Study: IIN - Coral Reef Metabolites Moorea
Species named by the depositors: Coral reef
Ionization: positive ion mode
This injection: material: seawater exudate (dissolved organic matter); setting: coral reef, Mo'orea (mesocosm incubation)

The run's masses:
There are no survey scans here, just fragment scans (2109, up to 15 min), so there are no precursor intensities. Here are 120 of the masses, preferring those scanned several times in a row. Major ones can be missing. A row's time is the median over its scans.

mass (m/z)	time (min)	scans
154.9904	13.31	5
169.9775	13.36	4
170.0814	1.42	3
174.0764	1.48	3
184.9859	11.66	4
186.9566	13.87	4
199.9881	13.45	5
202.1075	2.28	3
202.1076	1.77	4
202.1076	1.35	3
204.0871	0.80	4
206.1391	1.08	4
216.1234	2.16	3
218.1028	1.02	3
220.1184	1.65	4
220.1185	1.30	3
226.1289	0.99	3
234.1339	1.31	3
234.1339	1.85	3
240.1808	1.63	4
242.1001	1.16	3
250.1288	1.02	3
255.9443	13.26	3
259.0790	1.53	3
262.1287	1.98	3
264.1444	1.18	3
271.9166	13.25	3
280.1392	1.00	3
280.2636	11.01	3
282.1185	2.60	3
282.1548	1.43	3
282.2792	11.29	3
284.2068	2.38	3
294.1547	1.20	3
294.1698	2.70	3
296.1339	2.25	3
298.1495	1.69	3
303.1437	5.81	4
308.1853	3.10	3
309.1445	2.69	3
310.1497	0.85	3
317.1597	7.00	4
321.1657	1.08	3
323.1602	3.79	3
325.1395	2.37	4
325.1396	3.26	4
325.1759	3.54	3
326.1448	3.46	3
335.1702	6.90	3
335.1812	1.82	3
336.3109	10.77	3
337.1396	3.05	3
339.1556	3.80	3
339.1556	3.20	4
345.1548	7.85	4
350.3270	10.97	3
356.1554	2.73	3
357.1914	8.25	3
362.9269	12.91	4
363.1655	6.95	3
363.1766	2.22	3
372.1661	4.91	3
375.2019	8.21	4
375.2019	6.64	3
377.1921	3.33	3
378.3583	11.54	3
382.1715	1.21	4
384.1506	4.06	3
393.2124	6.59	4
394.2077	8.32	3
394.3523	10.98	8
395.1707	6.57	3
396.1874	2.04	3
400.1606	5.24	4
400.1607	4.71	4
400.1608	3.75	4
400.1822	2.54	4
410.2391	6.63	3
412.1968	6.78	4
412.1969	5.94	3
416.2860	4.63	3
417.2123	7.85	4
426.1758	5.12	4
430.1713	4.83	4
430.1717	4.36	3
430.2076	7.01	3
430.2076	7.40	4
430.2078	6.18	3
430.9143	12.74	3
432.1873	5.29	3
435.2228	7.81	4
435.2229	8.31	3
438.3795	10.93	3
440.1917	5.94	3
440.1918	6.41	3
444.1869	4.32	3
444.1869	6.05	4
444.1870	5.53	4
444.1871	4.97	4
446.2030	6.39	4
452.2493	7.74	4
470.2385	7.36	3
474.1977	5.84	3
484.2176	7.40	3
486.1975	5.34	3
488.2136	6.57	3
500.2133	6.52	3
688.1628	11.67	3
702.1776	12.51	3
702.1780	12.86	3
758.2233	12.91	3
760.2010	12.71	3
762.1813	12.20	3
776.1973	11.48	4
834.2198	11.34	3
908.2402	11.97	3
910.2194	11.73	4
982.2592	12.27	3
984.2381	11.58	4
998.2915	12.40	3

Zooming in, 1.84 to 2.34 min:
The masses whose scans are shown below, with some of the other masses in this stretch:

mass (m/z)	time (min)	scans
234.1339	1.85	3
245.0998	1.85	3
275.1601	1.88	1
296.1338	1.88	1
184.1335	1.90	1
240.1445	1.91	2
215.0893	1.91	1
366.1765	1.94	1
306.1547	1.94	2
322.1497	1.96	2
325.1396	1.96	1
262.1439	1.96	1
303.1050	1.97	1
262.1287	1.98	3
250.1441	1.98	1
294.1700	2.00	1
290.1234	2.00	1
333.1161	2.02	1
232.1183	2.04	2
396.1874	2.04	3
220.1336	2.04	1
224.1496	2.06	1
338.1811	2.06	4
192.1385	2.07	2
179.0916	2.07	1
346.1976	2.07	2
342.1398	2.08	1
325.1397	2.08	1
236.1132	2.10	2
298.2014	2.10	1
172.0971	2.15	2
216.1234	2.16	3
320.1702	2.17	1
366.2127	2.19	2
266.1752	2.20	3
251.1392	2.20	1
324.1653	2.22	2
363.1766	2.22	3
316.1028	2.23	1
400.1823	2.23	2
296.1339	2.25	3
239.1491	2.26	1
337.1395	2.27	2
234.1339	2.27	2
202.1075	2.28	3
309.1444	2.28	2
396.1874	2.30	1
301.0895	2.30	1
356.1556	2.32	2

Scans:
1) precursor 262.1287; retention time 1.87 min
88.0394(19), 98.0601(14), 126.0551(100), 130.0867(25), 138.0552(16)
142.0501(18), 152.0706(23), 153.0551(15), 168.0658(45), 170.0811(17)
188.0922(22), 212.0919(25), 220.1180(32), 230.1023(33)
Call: Ion formula C11H20NO6+; adduct and structure open. (p = 1.00).
Annotated peaks:
88.0394 C3H6NO2+
98.0601 C5H8NO+
126.0551 C6H8NO2+
130.0867 C6H12NO2+
138.0552 C7H8NO2+
142.0501 C6H8NO3+
152.0706 C8H10NO2+
153.0551 C8H9O3+
168.0658 C8H10NO3+
170.0811 C8H12NO3+ loss of C3H8O3
188.0922 C8H14NO4+ loss of C3H6O2
212.0919 C10H14NO4+
220.1180 C9H18NO5+ loss of C2H2O
230.1023 C10H16NO5+ loss of CH4O

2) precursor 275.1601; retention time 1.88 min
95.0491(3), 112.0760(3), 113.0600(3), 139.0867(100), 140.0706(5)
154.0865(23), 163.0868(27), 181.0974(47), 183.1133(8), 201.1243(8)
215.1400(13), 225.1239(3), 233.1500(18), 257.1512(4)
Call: Ion formula C12H23N2O5+; adduct and structure open. (p = 0.95).
Annotated peaks:
139.0867 C7H11N2O+
140.0706 C7H10NO2+
154.0865 C8H12NO2+
163.0868 C9H11N2O+
181.0974 C9H13N2O2+
183.1133 C9H15N2O2+ loss of C3H8O3
201.1243 C9H17N2O3+ loss of C3H6O2
215.1400 C10H19N2O3+ loss of C2H4O2
233.1500 C10H21N2O4+ loss of C2H2O

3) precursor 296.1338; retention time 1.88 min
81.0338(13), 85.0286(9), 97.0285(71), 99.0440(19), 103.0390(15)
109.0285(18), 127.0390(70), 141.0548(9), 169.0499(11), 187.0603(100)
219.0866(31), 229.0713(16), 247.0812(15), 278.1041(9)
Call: Ion C11H22NO8+, likely [M+NH4]+ of C11H18O8; structure open. (p = 0.98).
Annotated peaks:
81.0338 C5H5O+
85.0286 C4H5O2+
97.0285 C5H5O2+
99.0440 C5H7O2+
103.0390 C4H7O3+
109.0285 C6H5O2+
127.0390 C6H7O3+
141.0548 C7H9O3+
169.0499 C8H9O4+
187.0603 C8H11O5+
219.0866 C9H15O6+ loss of C2H7NO2
229.0713 C10H13O6+
247.0812 C10H15O7+

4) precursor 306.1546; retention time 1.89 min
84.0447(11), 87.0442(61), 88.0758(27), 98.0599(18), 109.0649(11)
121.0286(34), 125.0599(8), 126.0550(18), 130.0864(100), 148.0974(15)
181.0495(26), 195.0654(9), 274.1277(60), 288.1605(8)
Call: Precursor loses CH4O to 274.1277. Formula candidates: C13H24NO7+ 0.77. Assuming C13H24NO7+: fragments: 274.1277 C12H20NO6+, 195.0654 C10H11O4+, 125.0599 C7H9O2+, 121.0286 C7H5O2+, 109.0649 C7H9O+, 87.0442 C4H7O2+.

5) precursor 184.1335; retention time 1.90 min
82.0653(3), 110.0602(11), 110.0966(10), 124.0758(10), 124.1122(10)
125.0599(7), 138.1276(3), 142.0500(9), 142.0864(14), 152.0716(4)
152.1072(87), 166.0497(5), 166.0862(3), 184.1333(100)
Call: Ion formula C10H18NO2+; adduct and structure open. (p = 1.00).
Annotated peaks:
110.0602 C6H8NO+ loss of C4H10O
110.0966 C7H12N+ loss of C3H6O2
124.0758 C7H10NO+ loss of C3H8O
124.1122 C8H14N+ loss of C2H4O2
125.0599 C7H9O2+ loss of C3H9N
142.0864 C7H12NO2+ loss of C3H6
152.1072 C9H14NO+ loss of CH4O
184.1333 C10H18NO2+ (precursor)

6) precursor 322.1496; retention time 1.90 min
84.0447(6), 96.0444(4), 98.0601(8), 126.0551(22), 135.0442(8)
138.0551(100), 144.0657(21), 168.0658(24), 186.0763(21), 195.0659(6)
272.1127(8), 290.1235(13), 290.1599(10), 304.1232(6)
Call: Ion C13H24NO8+, likely [M+H]+ of C13H23NO8; structure open. (p = 0.98). Class: Organooxygen compounds.
Annotated peaks:
84.0447 C4H6NO+
96.0444 C5H6NO+
98.0601 C5H8NO+
126.0551 C6H8NO2+
135.0442 C8H7O2+
138.0551 C7H8NO2+
144.0657 C6H10NO3+
168.0658 C8H10NO3+
186.0763 C8H12NO4+
195.0659 C10H11O4+
272.1127 C12H18NO6+
290.1235 C12H20NO7+ loss of CH4O

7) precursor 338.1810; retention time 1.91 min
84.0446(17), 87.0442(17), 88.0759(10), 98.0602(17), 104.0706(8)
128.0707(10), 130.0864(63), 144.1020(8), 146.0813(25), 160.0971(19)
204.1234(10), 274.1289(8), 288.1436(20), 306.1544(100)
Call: Ion C14H28NO8+, likely [M+H]+ of C14H27NO8; structure open. (p = 0.99). Class: Organooxygen compounds.
Annotated peaks:
84.0446 C4H6NO+
87.0442 C4H7O2+
88.0759 C4H10NO+
98.0602 C5H8NO+
104.0706 C4H10NO2+
128.0707 C6H10NO2+
130.0864 C6H12NO2+
144.1020 C7H14NO2+
146.0813 C6H12NO3+
160.0971 C7H14NO3+
204.1234 C9H18NO4+
274.1289 C12H20NO6+
288.1436 C13H22NO6+
306.1544 C13H24NO7+ loss of CH4O

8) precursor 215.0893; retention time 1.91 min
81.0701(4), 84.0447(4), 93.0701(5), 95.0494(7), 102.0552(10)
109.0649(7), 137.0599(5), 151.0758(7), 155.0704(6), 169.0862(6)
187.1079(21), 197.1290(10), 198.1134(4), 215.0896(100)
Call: Ion formula probably C8H16NaO5+.

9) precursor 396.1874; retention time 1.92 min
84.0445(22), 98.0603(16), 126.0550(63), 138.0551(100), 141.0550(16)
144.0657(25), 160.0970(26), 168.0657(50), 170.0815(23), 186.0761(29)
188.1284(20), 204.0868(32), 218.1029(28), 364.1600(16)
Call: Tentatively COC1OC(C)C(OC2OC(CO)C(O)C(OC)C2NC(C)=O)C(O)C1O or a related isomer (C16H29NO10, [M+H]+). (p = 0.50). Class: Organooxygen compounds.
Annotated peaks:
84.0445 C4H6NO+
98.0603 C5H8NO+
126.0550 C6H8NO2+
138.0551 C7H8NO2+
141.0550 C7H9O3+
144.0657 C6H10NO3+
160.0970 C7H14NO3+
168.0657 C8H10NO3+
170.0815 C8H12NO3+
186.0761 C8H12NO4+
188.1284 C9H18NO3+
204.0868 C8H14NO5+
218.1029 C9H16NO5+
364.1600 C15H26NO9+ loss of CH4O

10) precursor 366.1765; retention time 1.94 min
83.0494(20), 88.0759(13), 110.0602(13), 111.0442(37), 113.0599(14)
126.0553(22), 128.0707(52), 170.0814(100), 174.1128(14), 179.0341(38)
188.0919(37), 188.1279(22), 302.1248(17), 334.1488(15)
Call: Ion C15H28NO9+, likely [M+H]+ of C15H27NO9; structure open. (p = 0.97). Class: Organooxygen compounds.
Annotated peaks:
83.0494 C5H7O+
88.0759 C4H10NO+
110.0602 C6H8NO+
111.0442 C6H7O2+
113.0599 C6H9O2+
126.0553 C6H8NO2+
128.0707 C6H10NO2+
170.0814 C8H12NO3+
174.1128 C8H16NO3+
179.0341 C9H7O4+
188.0919 C8H14NO4+
188.1279 C9H18NO3+
302.1248 C13H20NO7+
334.1488 C14H24NO8+ loss of CH4O

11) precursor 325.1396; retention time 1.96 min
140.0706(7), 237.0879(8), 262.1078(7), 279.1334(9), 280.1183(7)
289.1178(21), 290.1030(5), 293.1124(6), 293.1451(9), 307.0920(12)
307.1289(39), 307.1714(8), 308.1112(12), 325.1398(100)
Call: Ion C15H21N2O6+, likely [M+H]+ of C15H20N2O6; structure open. (p = 0.86).
Annotated peaks:
140.0706 C7H10NO2+
237.0879 C11H13N2O4+ loss of C4H8O2
262.1078 C14H16NO4+ loss of CH5NO2
279.1334 C14H19N2O4+ loss of CH2O2
280.1183 C14H18NO5+ loss of CH3NO
289.1178 C15H17N2O4+ loss of 2 H2O
290.1030 C15H16NO5+ loss of H2O + NH3
293.1124 C14H17N2O5+ loss of CH4O
307.1289 C15H19N2O5+ loss of H2O
325.1398 C15H21N2O6+ (precursor)

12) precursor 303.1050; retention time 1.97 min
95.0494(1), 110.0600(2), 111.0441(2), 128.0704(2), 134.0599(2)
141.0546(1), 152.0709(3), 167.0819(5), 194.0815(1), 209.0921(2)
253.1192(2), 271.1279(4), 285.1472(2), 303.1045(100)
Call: Ion formula probably C11H20NaO8+. Another ion of the same compound would help confirm this.

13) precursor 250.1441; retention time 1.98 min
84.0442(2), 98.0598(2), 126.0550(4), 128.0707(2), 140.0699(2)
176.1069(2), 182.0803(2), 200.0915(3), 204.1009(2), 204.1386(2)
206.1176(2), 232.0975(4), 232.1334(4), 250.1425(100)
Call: Precursor loses H2O to 232.1334, CH2O2 to 204.1386, C5H8 to 182.0803. By mass alone: 128.0707 C6H10NO2+, 126.0550 C6H8NO2+, 84.0442 C4H6NO+. Often a marker: 84.0442 (glutamate or glutamine fragment); isomers are possible.

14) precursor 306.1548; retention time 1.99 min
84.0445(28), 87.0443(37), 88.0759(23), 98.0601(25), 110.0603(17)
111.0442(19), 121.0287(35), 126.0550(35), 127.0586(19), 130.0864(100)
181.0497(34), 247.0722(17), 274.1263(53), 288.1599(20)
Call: Ion formula probably C13H24NO7+. The call may need more than this one scan. (p = 0.62).
Annotated peaks:
87.0443 C4H7O2+
111.0442 C6H7O2+
121.0287 C7H5O2+

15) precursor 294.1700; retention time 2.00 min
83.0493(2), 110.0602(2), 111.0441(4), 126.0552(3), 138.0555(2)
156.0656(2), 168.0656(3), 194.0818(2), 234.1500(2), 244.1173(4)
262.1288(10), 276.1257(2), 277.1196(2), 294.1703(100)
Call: Ion formula probably C16H24NO4+. This scan alone may not settle the call. (p = 0.77).
Annotated peaks:
83.0493 C5H7O+
110.0602 C6H8NO+
111.0441 C6H7O2+
126.0552 C6H8NO2+
138.0555 C7H8NO2+
156.0656 C7H10NO3+
168.0656 C8H10NO3+
194.0818 C10H12NO3+
234.1500 C14H20NO2+ loss of C2H4O2
294.1703 C16H24NO4+ (precursor)

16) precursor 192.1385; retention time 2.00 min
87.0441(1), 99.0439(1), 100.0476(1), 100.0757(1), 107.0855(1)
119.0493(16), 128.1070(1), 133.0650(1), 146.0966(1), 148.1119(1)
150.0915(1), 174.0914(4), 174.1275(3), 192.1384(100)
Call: Likely DEET, CCN(CC)C(=O)c1cccc(C)c1 (C12H17NO, [M+H]+). (p = 0.79). Class: Benzene and substituted derivatives.
Annotated peaks:
100.0757 C5H10NO+ (*C(=O)N(CC)CC)
119.0493 C8H7O+ (*C(=O)c1cccc(C)c1)
128.1070 C7H14NO+ loss of C5H4
133.0650 C9H9O+ loss of C3H9N
146.0966 C10H12N+ loss of C2H6O
150.0915 C9H12NO+ loss of C3H6
174.1275 C12H16N+ loss of H2O
192.1384 C12H18NO+ (precursor)
Ranked candidates for C12H17NO [M+H]+:
79% DEET, CCN(CC)C(=O)c1cccc(C)c1
21% not listed

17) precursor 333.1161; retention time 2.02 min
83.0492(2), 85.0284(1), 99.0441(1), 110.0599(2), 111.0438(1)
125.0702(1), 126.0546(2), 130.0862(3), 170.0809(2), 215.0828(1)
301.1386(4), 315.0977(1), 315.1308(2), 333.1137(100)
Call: By mass alone: 130.0862 C6H12NO2+, 111.0438 C6H7O2+, 110.0599 C6H8NO+, 99.0441 C5H7O2+, 85.0284 C4H5O2+, 83.0492 C5H7O+.

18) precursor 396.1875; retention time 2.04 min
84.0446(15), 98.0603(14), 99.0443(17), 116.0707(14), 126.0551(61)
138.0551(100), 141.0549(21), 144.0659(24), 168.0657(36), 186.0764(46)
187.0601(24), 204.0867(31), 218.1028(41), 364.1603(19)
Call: Tentatively COC1OC(C)C(OC2OC(CO)C(O)C(OC)C2NC(C)=O)C(O)C1O or a related isomer (C16H29NO10, [M+H]+). (p = 0.50). Class: Organooxygen compounds.
Annotated peaks:
84.0446 C4H6NO+
98.0603 C5H8NO+
99.0443 C5H7O2+
116.0707 C5H10NO2+
126.0551 C6H8NO2+
138.0551 C7H8NO2+
141.0549 C7H9O3+
144.0659 C6H10NO3+
168.0657 C8H10NO3+
186.0764 C8H12NO4+
187.0601 C8H11O5+
204.0867 C8H14NO5+
218.1028 C9H16NO5+
364.1603 C15H26NO9+ loss of CH4O

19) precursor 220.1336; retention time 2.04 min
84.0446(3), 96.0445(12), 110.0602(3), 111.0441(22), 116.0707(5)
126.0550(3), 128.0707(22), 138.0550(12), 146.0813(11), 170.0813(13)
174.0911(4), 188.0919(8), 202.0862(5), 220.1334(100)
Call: Ion C13H18NO2+, likely [M+H]+ of C13H17NO2; structure open. (p = 0.79).
Annotated peaks:
84.0446 C4H6NO+
96.0445 C5H6NO+
110.0602 C6H8NO+
111.0441 C6H7O2+
116.0707 C5H10NO2+
126.0550 C6H8NO2+ loss of C7H10
128.0707 C6H10NO2+ loss of C7H8
138.0550 C7H8NO2+ loss of C6H10
174.0911 C11H12NO+ loss of C2H6O
220.1334 C13H18NO2+ (precursor)

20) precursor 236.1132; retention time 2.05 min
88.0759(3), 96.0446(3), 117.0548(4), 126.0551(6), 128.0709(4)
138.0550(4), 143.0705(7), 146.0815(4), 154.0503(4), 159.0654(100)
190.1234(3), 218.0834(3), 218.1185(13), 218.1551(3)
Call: Likely triacetin, CC(=O)OCC(COC(C)=O)OC(C)=O (C9H14O6, [M+NH4]+). (p = 0.78).
Annotated peaks:
117.0548 C5H9O3+
143.0705 C7H11O3+ loss of C2H7NO3
159.0654 C7H11O4+ loss of C2H7NO2
Ranked candidates for C9H14O6 [M+NH4]+:
78% triacetin, CC(=O)OCC(COC(C)=O)OC(C)=O
4% 1,1-diacetyloxypropan-2-yl acetate, CC(=O)OC(C)C(OC(C)=O)OC(C)=O
18% not listed

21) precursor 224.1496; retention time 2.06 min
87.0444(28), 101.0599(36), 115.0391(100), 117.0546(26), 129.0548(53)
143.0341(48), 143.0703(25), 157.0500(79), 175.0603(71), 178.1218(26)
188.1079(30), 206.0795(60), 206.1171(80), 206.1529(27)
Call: Ion formula probably C9H22NO5+. The call may need more than this one scan.

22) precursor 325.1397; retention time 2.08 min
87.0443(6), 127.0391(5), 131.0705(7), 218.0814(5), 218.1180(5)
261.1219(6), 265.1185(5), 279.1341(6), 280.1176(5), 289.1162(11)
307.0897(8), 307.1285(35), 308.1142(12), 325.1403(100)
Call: Ion C15H21N2O6+, likely [M+H]+ of C15H20N2O6; structure open. (p = 0.84).
Annotated peaks:
87.0443 C4H7O2+
127.0391 C6H7O3+
131.0705 C6H11O3+
218.0814 C12H12NO3+
218.1180 C13H16NO2+
265.1185 C13H17N2O4+ loss of C2H4O2
279.1341 C14H19N2O4+ loss of CH2O2
280.1176 C14H18NO5+ loss of CH3NO
307.1285 C15H19N2O5+ loss of H2O
308.1142 C15H18NO6+ loss of NH3
325.1403 C15H21N2O6+ (precursor)

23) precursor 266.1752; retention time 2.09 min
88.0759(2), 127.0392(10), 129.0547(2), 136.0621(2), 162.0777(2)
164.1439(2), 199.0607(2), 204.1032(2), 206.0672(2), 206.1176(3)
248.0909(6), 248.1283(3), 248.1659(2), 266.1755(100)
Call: Ion formula probably C15H24NO3+.

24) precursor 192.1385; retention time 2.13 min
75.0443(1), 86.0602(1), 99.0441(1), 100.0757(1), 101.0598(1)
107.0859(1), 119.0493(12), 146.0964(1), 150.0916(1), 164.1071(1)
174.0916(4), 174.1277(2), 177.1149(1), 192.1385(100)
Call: Likely DEET, CCN(CC)C(=O)c1cccc(C)c1 (C12H17NO, [M+H]+). (p = 0.78). Class: Benzene and substituted derivatives.
Annotated peaks:
86.0602 C4H8NO+
100.0757 C5H10NO+ (*C(=O)N(CC)CC)
107.0859 C8H11+ loss of C4H7NO
119.0493 C8H7O+ (*C(=O)c1cccc(C)c1)
146.0964 C10H12N+ loss of C2H6O
150.0916 C9H12NO+ loss of C3H6
164.1071 C10H14NO+ loss of C2H4
174.1277 C12H16N+ loss of H2O
192.1385 C12H18NO+ (precursor)
Ranked candidates for C12H17NO [M+H]+:
78% DEET, CCN(CC)C(=O)c1cccc(C)c1
22% not listed

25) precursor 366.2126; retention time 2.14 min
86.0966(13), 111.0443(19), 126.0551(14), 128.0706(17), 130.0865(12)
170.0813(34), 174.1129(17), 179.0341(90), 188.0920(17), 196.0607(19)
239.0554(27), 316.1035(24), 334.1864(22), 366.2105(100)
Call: Precursor loses CH4O to 334.1864. By mass alone: 174.1129 C8H16NO3+, 130.0865 C6H12NO2+, 128.0706 C6H10NO2+, 126.0551 C6H8NO2+, 111.0443 C6H7O2+, 86.0966 C5H12N+.

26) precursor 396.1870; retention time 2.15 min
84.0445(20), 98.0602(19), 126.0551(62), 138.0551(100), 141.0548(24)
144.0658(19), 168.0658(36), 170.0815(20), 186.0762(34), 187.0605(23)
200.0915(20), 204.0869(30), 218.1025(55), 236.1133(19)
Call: Tentatively COC1OC(C)C(OC2OC(CO)C(O)C(OC)C2NC(C)=O)C(O)C1O or a related isomer (C16H29NO10, [M+H]+). (p = 0.50). Class: Organooxygen compounds.
Annotated peaks:
84.0445 C4H6NO+
98.0602 C5H8NO+
126.0551 C6H8NO2+
138.0551 C7H8NO2+
141.0548 C7H9O3+
144.0658 C6H10NO3+
168.0658 C8H10NO3+
170.0815 C8H12NO3+
186.0762 C8H12NO4+
187.0605 C8H11O5+
200.0915 C9H14NO4+
204.0869 C8H14NO5+
218.1025 C9H16NO5+
236.1133 C9H18NO6+

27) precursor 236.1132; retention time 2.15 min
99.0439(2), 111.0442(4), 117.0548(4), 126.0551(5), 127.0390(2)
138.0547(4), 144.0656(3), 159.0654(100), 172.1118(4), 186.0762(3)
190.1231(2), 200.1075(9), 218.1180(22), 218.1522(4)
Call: Likely triacetin, CC(=O)OCC(COC(C)=O)OC(C)=O (C9H14O6, [M+NH4]+). (p = 0.80).
Annotated peaks:
159.0654 C7H11O4+ loss of C2H7NO2
Ranked candidates for C9H14O6 [M+NH4]+:
80% triacetin, CC(=O)OCC(COC(C)=O)OC(C)=O
4% 1,1-diacetyloxypropan-2-yl acetate, CC(=O)OC(C)C(OC(C)=O)OC(C)=O
16% not listed

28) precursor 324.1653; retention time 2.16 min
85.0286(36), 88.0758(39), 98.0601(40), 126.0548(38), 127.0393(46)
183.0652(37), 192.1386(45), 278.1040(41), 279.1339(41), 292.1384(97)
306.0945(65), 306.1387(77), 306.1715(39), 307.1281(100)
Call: Ion formula probably C13H26NO8+. Another ion of the same compound would help confirm this. (p = 0.56).
Annotated peaks:
85.0286 C4H5O2+
88.0758 C4H10NO+
98.0601 C5H8NO+
126.0548 C6H8NO2+
127.0393 C6H7O3+
192.1386 C12H18NO+
292.1384 C12H22NO7+ loss of CH4O

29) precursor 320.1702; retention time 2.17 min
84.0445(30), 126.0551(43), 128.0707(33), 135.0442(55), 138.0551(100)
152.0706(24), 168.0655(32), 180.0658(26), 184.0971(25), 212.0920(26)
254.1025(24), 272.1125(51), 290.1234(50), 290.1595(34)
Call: Ion formula probably C14H26NO7+. (p = 0.75).
Annotated peaks:
84.0445 C4H6NO+
126.0551 C6H8NO2+
128.0707 C6H10NO2+
135.0442 C8H7O2+
138.0551 C7H8NO2+
152.0706 C8H10NO2+
168.0655 C8H10NO3+
184.0971 C9H14NO3+
254.1025 C12H16NO5+
272.1125 C12H18NO6+
290.1234 C12H20NO7+ loss of C2H6
290.1595 C13H24NO6+ loss of CH2O
Ranked candidates for C14H25NO7 [M+H]+:
14% CC(=O)CCCCOC1OC(CO)C(O)C(O)C1NC(C)=O
6% CC(=O)NC1C(OCC(=O)C(C)(C)C)OC(CO)C(O)C1O
6% CC(=O)NC1C(OC(C)C(C)C(C)=O)OC(CO)C(O)C1O
4% CC(=O)NC1C(OCC(C)(C)C(C)=O)OC(CO)C(O)C1O
70% not listed

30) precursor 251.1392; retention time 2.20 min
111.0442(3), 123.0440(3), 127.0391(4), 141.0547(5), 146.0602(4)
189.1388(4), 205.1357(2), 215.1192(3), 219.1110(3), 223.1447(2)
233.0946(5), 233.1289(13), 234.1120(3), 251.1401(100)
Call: Ion formula C13H19N2O3+; adduct and structure open. This scan alone may not settle the call. (p = 0.91).
Annotated peaks:
111.0442 C6H7O2+
123.0440 C7H7O2+
127.0391 C6H7O3+
141.0547 C7H9O3+
146.0602 C9H8NO+
189.1388 C12H17N2+ loss of CH2O3
223.1447 C12H19N2O2+ loss of CO
233.1289 C13H17N2O2+ loss of H2O
234.1120 C13H16NO3+ loss of NH3
251.1401 C13H19N2O3+ (precursor)

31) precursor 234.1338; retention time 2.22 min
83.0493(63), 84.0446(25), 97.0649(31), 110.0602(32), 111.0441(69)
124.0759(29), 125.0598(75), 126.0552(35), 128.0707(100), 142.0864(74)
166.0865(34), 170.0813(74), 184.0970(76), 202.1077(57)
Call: Tentatively N-(4-hydroxy-2,5-dimethoxy-6-methyloxan-3-yl)acetamide, COC1OC(C)C(OC)C(O)C1NC(C)=O or a related isomer (C10H19NO5, [M+H]+). (p = 0.51). Class: Organooxygen compounds.
Annotated peaks:
83.0493 C5H7O+
84.0446 C4H6NO+
97.0649 C6H9O+
110.0602 C6H8NO+
111.0441 C6H7O2+
124.0759 C7H10NO+
125.0598 C7H9O2+
126.0552 C6H8NO2+
128.0707 C6H10NO2+
142.0864 C7H12NO2+ loss of C3H8O3
166.0865 C9H12NO2+
170.0813 C8H12NO3+
184.0970 C9H14NO3+
202.1077 C9H16NO4+ loss of CH4O

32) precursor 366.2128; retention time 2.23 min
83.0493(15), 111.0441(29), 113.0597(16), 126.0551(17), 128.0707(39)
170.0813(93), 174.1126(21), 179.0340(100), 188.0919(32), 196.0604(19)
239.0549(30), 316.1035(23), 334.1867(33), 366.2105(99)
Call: Precursor loses CH4O to 334.1867. By mass alone: 174.1126 C8H16NO3+, 128.0707 C6H10NO2+, 126.0551 C6H8NO2+, 113.0597 C6H9O2+, 111.0441 C6H7O2+, 83.0493 C5H7O+.

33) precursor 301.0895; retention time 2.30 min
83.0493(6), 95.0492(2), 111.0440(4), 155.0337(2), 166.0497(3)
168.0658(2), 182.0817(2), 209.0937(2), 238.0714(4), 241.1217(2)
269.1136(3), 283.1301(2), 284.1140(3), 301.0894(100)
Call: Ion formula C11H18NaO8+; adduct and structure open. Another ion of the same compound would help confirm this.

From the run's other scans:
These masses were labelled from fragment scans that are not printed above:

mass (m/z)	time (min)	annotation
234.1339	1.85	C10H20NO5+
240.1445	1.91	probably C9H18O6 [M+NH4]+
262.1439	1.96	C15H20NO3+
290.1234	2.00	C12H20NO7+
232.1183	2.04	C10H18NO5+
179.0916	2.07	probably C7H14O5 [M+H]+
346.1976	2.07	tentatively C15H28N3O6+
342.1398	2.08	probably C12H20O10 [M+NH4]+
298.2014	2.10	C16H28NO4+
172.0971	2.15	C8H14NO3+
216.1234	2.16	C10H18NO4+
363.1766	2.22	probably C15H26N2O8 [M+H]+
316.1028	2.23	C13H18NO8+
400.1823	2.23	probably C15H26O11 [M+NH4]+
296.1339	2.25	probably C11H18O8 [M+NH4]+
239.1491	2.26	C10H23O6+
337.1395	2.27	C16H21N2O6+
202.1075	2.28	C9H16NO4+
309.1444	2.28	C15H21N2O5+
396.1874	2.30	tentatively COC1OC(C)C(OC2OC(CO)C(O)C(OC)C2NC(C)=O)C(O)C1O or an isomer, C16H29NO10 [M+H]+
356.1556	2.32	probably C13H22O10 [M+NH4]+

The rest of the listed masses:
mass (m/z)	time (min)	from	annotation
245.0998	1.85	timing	probably [M+Na]+ of the molecule that gives 240.1445 (C9H18O6)
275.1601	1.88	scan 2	C12H23N2O5+
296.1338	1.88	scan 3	probably C11H18O8 [M+NH4]+
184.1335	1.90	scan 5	C10H18NO2+
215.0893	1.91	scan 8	tentatively C8H16NaO5+
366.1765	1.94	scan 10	probably C15H27NO9 [M+H]+
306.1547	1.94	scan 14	tentatively C13H24NO7+
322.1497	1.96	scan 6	probably C13H23NO8 [M+H]+
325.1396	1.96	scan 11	probably C15H20N2O6 [M+H]+
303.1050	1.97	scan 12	tentatively C11H20NaO8+
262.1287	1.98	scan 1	C11H20NO6+
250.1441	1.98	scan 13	unassigned
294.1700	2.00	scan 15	tentatively C16H24NO4+
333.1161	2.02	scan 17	unassigned
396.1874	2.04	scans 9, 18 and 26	tentatively COC1OC(C)C(OC2OC(CO)C(O)C(OC)C2NC(C)=O)C(O)C1O or an isomer, C16H29NO10 [M+H]+
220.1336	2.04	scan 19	probably C13H17NO2 [M+H]+
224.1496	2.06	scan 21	tentatively C9H22NO5+
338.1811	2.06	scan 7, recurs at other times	probably C14H27NO8 [M+H]+ (perhaps background, or a peak's tail)
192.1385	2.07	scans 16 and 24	likely DEET, C12H17NO [M+H]+
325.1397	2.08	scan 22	probably C15H20N2O6 [M+H]+
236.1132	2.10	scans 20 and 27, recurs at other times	likely triacetin, C9H14O6 [M+NH4]+ (perhaps background, or a peak's tail)
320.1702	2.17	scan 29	tentatively C14H26NO7+
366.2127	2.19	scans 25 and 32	unassigned
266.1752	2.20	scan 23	tentatively C15H24NO3+
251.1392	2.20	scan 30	probably C13H19N2O3+
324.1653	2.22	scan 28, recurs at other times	tentatively C13H26NO8+ (perhaps background, or a peak's tail)
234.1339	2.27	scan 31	tentatively N-(4-hydroxy-2,5-dimethoxy-6-methyloxan-3-yl)acetamide or an isomer, C10H19NO5 [M+H]+
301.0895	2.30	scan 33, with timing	probably [M+Na]+ of the molecule that gives 296.1339 (C11H18O8)

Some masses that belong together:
- At 1.91 min, 2 masses probably come from one molecule, C9H18O6: 240.1445 [M+NH4]+ and 245.0998 [M+Na]+.
- At 2.25 min, 2 masses probably come from one molecule, C11H18O8: 296.1339 [M+NH4]+ and 301.0895 [M+Na]+.